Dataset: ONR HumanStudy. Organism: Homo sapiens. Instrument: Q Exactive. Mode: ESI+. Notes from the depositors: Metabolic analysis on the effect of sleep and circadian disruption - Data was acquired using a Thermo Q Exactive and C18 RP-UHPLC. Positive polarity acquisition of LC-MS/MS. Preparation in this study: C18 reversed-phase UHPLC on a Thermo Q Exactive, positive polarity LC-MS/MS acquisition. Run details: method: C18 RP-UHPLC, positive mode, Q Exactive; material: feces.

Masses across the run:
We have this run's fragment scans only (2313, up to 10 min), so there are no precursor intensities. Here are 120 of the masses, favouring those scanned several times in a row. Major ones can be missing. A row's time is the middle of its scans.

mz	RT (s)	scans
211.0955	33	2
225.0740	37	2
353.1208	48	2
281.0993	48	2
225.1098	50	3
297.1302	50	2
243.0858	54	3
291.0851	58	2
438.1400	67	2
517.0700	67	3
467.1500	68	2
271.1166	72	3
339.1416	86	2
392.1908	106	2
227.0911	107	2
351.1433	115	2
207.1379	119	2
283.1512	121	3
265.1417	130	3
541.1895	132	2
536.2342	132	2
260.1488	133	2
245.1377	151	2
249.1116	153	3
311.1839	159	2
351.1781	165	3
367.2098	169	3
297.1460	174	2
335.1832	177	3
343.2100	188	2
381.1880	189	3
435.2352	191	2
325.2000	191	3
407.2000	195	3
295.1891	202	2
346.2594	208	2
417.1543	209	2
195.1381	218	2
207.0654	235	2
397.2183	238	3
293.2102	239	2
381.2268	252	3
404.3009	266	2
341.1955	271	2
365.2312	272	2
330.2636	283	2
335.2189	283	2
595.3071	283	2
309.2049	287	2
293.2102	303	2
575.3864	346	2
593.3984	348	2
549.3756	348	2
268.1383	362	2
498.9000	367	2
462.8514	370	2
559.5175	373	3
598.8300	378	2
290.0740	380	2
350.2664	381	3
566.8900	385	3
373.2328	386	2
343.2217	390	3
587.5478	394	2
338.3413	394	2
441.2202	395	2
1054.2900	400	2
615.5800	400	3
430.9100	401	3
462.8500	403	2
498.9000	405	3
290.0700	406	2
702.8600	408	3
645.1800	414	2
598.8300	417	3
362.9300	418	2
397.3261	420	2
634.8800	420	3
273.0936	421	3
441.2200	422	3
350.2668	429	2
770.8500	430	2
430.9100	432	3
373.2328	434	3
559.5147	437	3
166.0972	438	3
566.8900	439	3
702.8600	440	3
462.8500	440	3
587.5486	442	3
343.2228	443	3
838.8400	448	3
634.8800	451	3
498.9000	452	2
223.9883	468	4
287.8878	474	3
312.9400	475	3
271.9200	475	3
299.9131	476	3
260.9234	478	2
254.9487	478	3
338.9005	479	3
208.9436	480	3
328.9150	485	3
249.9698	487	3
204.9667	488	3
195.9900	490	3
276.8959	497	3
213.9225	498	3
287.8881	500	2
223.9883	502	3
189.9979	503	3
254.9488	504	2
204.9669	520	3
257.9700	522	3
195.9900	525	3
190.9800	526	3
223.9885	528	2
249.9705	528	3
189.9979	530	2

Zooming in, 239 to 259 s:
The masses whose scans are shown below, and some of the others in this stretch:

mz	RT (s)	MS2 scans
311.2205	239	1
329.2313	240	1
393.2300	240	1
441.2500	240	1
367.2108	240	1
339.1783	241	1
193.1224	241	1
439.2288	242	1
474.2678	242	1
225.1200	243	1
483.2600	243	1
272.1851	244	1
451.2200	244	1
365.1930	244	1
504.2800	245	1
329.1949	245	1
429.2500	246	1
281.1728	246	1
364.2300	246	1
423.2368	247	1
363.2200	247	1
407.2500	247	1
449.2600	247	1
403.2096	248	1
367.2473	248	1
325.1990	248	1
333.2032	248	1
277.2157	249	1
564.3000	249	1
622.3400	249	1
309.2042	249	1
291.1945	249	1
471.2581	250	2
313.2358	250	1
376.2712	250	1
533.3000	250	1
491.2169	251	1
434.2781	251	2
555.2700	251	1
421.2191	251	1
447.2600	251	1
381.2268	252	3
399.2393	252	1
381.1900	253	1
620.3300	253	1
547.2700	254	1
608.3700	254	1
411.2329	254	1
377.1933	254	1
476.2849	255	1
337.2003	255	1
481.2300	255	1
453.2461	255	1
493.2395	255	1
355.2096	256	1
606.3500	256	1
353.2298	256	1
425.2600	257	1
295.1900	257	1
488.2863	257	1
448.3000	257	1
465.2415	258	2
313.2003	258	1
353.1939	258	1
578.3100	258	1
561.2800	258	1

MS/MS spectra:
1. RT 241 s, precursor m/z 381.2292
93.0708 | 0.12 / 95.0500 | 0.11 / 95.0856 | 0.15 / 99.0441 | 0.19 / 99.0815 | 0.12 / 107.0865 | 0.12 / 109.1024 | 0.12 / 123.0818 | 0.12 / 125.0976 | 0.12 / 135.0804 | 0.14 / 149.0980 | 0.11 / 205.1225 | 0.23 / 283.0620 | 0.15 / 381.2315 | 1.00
Low-mass fragments fit 109.1024 C8H13+, 107.0865 C8H11+, 99.0815 C6H11O+, 95.0856 C7H11+, 93.0708 C7H9+. Formula: undetermined. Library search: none.

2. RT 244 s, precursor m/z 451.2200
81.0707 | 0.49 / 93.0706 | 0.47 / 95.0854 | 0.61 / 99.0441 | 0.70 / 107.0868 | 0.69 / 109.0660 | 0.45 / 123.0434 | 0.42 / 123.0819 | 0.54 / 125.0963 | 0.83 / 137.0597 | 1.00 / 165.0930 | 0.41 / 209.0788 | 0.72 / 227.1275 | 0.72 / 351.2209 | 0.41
Low-mass fragments fit 109.0660 C7H9O+, 107.0868 C8H11+, 95.0854 C7H11+, 93.0706 C7H9+, 81.0707 C6H9+. Formula: undetermined. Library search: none.

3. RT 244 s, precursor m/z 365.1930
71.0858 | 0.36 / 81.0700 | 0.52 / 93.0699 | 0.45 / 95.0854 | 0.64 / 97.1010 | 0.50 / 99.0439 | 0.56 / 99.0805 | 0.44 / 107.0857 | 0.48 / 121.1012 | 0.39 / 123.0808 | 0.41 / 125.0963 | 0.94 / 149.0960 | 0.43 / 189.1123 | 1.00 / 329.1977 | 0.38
Low-mass fragments fit 107.0857 C8H11+, 97.1010 C7H13+, 95.0854 C7H11+, 93.0699 C7H9+, 81.0700 C6H9+. Tentative formulas, best first: C20H29O6+ 0.21. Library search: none.

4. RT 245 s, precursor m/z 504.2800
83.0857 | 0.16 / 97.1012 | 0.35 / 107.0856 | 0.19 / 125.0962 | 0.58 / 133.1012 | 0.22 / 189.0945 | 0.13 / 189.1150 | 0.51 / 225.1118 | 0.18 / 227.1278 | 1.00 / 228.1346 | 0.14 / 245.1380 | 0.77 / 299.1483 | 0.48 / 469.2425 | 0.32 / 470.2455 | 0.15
Losses from the precursor: H2O + NH3 to 469.2425. Low-mass fragments fit 133.1012 C10H13+, 107.0856 C8H11+, 97.1012 C7H13+, 83.0857 C6H11+. Tentative formulas, best first: C24H42NO10+ 0.47. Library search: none.

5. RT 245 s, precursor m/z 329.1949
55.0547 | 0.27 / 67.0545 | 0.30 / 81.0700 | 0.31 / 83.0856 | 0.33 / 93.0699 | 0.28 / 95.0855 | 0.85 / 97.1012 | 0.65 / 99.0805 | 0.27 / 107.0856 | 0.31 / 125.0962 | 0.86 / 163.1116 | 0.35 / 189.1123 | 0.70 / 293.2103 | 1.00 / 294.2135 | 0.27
Tentative composition C17H29O6+. This ion alone may not settle the call. (p = 0.80)

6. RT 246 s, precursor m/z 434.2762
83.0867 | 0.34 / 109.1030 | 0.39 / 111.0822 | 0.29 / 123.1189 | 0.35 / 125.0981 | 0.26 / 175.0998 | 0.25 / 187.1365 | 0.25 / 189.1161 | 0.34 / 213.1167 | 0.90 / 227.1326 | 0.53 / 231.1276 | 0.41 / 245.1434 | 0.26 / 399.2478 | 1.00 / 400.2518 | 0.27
Tentative composition C21H40NO8+. This scan alone may not settle the call.

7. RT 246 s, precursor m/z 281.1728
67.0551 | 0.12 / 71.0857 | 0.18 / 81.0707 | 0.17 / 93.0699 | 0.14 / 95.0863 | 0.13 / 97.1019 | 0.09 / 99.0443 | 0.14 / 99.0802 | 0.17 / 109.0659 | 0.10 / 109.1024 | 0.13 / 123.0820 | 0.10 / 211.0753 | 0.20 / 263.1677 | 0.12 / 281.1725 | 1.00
Composition C14H26NaO4+; not identified further. This scan alone may not settle the call. (p = 0.91).
Structure candidates for C14H26O4 [M+Na]+, most likely first: Tetradecanedioic acid, O=C(O)CCCCCCCCCCCCC(=O)O 0.14; not listed 0.86

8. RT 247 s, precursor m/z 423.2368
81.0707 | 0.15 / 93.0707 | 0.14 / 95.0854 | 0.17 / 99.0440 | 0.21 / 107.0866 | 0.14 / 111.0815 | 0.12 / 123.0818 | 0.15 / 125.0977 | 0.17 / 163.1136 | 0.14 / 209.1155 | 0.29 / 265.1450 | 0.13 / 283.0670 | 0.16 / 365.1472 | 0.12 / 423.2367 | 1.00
Low-mass fragments fit 111.0815 C7H11O+, 107.0866 C8H11+, 95.0854 C7H11+, 93.0707 C7H9+, 81.0707 C6H9+. Formula: undetermined. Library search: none.

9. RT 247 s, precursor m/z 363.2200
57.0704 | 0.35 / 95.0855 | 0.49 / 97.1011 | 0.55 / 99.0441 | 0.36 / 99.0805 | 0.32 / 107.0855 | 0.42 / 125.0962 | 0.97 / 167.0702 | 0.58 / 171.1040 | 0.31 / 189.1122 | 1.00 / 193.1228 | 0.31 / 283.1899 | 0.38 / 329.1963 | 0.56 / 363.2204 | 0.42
Low-mass fragments fit 107.0855 C8H11+, 97.1011 C7H13+, 95.0855 C7H11+, 57.0704 C4H9+. Formula: undetermined. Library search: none.

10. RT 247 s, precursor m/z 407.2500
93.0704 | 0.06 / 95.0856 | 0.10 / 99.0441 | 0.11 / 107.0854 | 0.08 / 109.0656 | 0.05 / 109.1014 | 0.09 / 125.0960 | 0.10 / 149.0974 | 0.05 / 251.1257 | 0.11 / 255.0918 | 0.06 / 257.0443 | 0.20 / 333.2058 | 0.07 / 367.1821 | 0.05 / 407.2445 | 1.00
Low-mass fragments fit 109.1014 C8H13+, 109.0656 C7H9O+, 107.0854 C8H11+, 95.0856 C7H11+, 93.0704 C7H9+. Formula: undetermined. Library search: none.

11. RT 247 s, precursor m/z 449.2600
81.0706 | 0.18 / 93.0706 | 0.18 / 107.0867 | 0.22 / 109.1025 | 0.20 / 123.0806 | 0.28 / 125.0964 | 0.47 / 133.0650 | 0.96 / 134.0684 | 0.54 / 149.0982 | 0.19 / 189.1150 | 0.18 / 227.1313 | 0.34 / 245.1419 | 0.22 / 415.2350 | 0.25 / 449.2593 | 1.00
Low-mass fragments fit 107.0867 C8H11+, 93.0706 C7H9+, 81.0706 C6H9+. Formula: undetermined. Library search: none.

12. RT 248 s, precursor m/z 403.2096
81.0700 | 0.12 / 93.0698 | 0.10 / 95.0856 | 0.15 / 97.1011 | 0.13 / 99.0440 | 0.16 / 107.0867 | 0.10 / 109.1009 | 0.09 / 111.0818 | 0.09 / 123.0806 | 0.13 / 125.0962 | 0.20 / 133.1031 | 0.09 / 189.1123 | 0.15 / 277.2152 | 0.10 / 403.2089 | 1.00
A weak lead: MG 18:5;O2, C21H32O6, [M+Na]+. This ion alone may not settle the call. (p = 0.68)

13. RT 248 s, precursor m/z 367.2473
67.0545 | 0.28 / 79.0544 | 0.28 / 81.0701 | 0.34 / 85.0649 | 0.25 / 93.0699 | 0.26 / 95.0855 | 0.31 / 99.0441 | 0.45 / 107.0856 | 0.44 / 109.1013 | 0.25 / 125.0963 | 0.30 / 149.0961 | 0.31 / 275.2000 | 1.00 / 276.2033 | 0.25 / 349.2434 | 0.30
A weak lead: MG 18:4;O, C21H34O5, [M+H]+. (p = 0.67)

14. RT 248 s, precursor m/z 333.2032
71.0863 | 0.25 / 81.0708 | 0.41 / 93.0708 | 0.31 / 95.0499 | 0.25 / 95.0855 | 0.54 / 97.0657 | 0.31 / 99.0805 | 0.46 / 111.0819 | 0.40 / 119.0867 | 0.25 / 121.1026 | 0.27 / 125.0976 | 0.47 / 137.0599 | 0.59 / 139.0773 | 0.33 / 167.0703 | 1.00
Low-mass fragments fit 97.0657 C6H9O+, 95.0855 C7H11+, 93.0708 C7H9+, 81.0708 C6H9+, 71.0863 C5H11+. Tentative formulas, best first: C18H30NaO4+ 0.19; C20H29O4+ 0.16. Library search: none.

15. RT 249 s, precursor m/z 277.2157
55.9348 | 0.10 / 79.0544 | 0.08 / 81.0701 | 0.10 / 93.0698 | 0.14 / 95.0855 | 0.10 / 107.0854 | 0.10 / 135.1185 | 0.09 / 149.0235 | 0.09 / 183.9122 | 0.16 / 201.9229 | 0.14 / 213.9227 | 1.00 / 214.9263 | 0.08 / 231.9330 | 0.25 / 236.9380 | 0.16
Tentative composition C18H29O2+. Some main peaks are unassigned, so the spectrum may be mixed.

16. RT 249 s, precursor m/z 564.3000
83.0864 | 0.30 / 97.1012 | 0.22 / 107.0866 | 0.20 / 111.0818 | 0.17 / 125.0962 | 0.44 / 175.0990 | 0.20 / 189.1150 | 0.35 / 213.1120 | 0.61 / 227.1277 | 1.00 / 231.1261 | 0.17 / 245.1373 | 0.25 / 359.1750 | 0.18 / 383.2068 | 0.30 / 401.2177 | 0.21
Tentative composition C26H46NO12+. (p = 0.81)

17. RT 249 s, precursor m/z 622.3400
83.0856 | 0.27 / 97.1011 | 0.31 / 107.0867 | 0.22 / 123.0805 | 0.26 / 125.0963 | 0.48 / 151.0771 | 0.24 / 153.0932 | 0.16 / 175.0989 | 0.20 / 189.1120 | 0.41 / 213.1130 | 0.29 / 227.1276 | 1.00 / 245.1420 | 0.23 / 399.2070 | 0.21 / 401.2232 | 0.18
Low-mass fragments fit 107.0867 C8H11+, 97.1011 C7H13+, 83.0856 C6H11+. Formula: undetermined. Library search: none.

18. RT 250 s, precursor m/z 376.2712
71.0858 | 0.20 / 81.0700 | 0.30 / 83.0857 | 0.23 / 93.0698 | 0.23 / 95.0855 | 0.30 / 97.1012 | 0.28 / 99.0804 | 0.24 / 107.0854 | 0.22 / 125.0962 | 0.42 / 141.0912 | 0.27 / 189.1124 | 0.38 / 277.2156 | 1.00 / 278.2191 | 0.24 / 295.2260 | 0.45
Low-mass fragments fit 97.1012 C7H13+, 95.0855 C7H11+, 93.0698 C7H9+, 83.0857 C6H11+, 81.0700 C6H9+. Tentative formulas, best first: C19H38NO6+ 0.25. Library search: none.

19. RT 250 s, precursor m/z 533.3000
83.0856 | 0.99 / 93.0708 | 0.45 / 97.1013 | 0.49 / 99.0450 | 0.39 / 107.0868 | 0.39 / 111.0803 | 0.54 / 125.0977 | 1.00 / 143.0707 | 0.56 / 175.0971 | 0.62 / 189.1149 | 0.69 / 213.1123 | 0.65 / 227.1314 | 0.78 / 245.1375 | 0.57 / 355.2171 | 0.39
Low-mass fragments fit 107.0868 C8H11+, 99.0450 C5H7O2+, 97.1013 C7H13+, 93.0708 C7H9+, 83.0856 C6H11+. Formula: undetermined. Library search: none.

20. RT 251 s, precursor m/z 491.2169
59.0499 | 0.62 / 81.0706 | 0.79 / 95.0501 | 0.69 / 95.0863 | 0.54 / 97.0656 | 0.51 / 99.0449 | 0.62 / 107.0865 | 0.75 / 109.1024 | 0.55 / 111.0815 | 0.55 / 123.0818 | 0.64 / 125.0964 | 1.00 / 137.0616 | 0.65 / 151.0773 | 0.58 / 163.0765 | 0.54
Low-mass fragments fit 107.0865 C8H11+, 99.0449 C5H7O2+, 95.0501 C6H7O+, 81.0706 C6H9+, 59.0499 C3H7O+. Formula: undetermined. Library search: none.

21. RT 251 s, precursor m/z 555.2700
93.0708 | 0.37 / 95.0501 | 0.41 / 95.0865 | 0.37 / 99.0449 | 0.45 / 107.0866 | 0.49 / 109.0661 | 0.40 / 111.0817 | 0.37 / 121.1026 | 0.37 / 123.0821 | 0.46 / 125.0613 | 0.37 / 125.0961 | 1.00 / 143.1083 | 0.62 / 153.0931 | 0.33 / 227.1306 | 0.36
Low-mass fragments fit 109.0661 C7H9O+, 107.0866 C8H11+, 99.0449 C5H7O2+, 95.0865 C7H11+, 95.0501 C6H7O+. Formula: undetermined. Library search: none.

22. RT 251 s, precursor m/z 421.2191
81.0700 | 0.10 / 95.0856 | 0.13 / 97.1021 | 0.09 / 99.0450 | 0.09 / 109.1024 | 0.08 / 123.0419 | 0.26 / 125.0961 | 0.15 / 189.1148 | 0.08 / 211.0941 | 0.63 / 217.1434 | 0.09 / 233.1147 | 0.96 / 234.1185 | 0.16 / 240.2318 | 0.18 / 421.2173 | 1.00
Tentative composition C21H34NaO7+. This ion alone may not settle the call. (p = 0.85)

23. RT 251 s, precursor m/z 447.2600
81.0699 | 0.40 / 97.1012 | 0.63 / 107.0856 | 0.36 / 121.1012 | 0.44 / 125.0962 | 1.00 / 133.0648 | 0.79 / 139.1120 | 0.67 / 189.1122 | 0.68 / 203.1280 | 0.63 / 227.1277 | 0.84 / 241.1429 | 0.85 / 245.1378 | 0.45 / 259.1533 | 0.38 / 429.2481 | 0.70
Losses from the precursor: H2O to 429.2481. Tentative composition C22H39O9+.

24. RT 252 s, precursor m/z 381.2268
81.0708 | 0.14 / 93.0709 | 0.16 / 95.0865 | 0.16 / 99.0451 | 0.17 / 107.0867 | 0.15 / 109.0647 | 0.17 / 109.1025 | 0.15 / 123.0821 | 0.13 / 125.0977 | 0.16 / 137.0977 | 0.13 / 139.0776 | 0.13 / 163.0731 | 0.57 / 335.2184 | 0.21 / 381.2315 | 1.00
Appears at about the same time as scan 12, and together they fit one molecule, C21H32O6, as [M+Na]+ there and [M+H]+ here. Without that clue: Low-mass fragments fit 107.0867 C8H11+, 99.0451 C5H7O2+, 95.0865 C7H11+, 93.0709 C7H9+, 81.0708 C6H9+. Formula: undetermined. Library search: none.

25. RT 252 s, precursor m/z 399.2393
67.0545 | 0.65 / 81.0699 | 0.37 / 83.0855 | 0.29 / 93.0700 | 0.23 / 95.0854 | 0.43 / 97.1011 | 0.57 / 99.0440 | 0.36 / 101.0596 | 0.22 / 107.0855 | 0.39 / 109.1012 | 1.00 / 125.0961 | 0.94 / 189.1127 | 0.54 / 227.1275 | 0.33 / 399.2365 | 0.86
Tentative composition C21H35O7+. This scan alone may not settle the call. (p = 0.75)

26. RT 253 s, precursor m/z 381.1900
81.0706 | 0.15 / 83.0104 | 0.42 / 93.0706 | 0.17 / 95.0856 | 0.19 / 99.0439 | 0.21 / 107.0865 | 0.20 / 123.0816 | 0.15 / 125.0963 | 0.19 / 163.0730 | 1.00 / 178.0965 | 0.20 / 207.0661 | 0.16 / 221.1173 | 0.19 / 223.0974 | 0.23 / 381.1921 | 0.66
Tentative composition C20H29O7+. This scan alone may not settle the call. (p = 0.80)

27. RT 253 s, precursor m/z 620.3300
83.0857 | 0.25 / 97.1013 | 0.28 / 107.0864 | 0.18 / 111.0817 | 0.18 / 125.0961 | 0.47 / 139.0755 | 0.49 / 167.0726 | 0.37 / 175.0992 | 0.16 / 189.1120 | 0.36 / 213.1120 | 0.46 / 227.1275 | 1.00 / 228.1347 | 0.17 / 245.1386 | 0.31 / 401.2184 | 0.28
Tentative composition C29H50NO13+. (p = 0.66)

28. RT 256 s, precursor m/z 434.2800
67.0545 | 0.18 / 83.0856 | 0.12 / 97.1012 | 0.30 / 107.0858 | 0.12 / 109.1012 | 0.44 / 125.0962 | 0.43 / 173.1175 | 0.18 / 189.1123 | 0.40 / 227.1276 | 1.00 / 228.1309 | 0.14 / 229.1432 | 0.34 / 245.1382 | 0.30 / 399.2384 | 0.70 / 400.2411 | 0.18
Low-mass fragments fit 109.1012 C8H13+, 107.0858 C8H11+, 97.1012 C7H13+, 83.0856 C6H11+, 67.0545 C5H7+. Formula: undetermined. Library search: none.

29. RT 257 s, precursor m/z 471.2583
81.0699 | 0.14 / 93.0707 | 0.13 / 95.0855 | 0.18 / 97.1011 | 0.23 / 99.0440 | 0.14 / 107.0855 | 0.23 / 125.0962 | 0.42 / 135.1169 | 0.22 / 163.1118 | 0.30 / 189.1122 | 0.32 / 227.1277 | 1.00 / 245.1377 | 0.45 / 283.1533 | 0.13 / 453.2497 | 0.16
Losses from the precursor: H2O to 453.2497. Likely formula C24H38O9 ([M+H]+, ion C24H39O9+). (p = 0.83)

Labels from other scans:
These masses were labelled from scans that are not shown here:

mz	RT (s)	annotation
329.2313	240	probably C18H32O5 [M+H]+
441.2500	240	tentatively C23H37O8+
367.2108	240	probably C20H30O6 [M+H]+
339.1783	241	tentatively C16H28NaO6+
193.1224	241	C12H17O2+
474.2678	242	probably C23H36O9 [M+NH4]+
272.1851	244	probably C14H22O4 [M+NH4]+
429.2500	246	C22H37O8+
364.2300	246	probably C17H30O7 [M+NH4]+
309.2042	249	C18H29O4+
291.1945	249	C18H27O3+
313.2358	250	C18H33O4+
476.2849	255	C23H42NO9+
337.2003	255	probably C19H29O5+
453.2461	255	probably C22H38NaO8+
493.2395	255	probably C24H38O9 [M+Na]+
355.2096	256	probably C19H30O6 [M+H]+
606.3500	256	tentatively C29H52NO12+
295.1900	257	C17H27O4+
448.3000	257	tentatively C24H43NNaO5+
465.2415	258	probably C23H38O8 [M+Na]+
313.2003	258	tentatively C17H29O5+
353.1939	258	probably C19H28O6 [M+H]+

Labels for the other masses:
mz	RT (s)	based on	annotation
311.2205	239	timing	probably [M+H-H2O]+ of the molecule that gives 329.2313 (C18H32O5)
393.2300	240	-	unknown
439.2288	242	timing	probably [M+H-H2O]+ of the molecule that gives 474.2678 (C23H36O9)
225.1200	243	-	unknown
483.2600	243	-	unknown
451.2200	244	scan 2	unknown
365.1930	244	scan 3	unknown
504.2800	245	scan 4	unknown
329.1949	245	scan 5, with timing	probably [M+H-H2O]+ of the molecule that gives 364.2300 (C17H30O7)
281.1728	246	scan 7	probably C14H26NaO4+
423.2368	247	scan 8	unknown
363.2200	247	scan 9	unknown
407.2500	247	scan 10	unknown
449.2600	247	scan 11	unknown
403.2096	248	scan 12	tentatively MG 18:5;O2, C21H32O6 [M+Na]+
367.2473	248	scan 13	tentatively MG 18:4;O, C21H34O5 [M+H]+
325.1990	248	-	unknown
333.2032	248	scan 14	unknown
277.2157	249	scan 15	tentatively C18H29O2+ (the spectrum may be mixed)
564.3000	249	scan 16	tentatively C26H46NO12+
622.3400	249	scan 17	unknown
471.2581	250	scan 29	probably C24H38O9 [M+H]+
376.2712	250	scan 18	unknown
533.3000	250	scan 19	unknown
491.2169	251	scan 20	unknown
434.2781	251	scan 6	tentatively C21H40NO8+
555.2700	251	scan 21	unknown
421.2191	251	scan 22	tentatively C21H34NaO7+
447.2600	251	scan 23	tentatively C22H39O9+
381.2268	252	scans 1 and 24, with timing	probably [M+H]+ of the molecule that gives 403.2096 (tentatively MG 18:5;O2)
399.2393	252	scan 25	tentatively C21H35O7+
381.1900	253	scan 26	tentatively C20H29O7+
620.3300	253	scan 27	tentatively C29H50NO13+
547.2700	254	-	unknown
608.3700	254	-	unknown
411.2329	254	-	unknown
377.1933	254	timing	probably [M+Na]+ of the molecule that gives 355.2096 (C19H30O6)
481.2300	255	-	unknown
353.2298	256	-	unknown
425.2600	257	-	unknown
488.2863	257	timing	probably [M+NH4]+ of the molecule that gives 493.2395 (C24H38O9)
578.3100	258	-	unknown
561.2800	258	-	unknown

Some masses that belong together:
- At 240 s, 2 masses probably come from one molecule, C18H32O5: 329.2313 [M+H]+ and 311.2205 [M+H-H2O]+.
- At 242 s, 2 masses probably come from one molecule, C23H36O9: 474.2678 [M+NH4]+ and 439.2288 [M+H-H2O]+.
- At 246 s, 2 masses probably come from one molecule, C17H30O7: 364.2300 [M+NH4]+ and 329.1949 [M+H-H2O]+.
- At 248 s, 2 masses probably come from one molecule, tentatively MG 18:5;O2 (C21H32O6): 403.2096 [M+Na]+ and 381.2268 [M+H]+.
- At 255 s, 2 masses probably come from one molecule, C24H38O9: 493.2395 [M+Na]+ and 488.2863 [M+NH4]+.
- At 256 s, 2 masses probably come from one molecule, C19H30O6: 355.2096 [M+H]+ and 377.1933 [M+Na]+.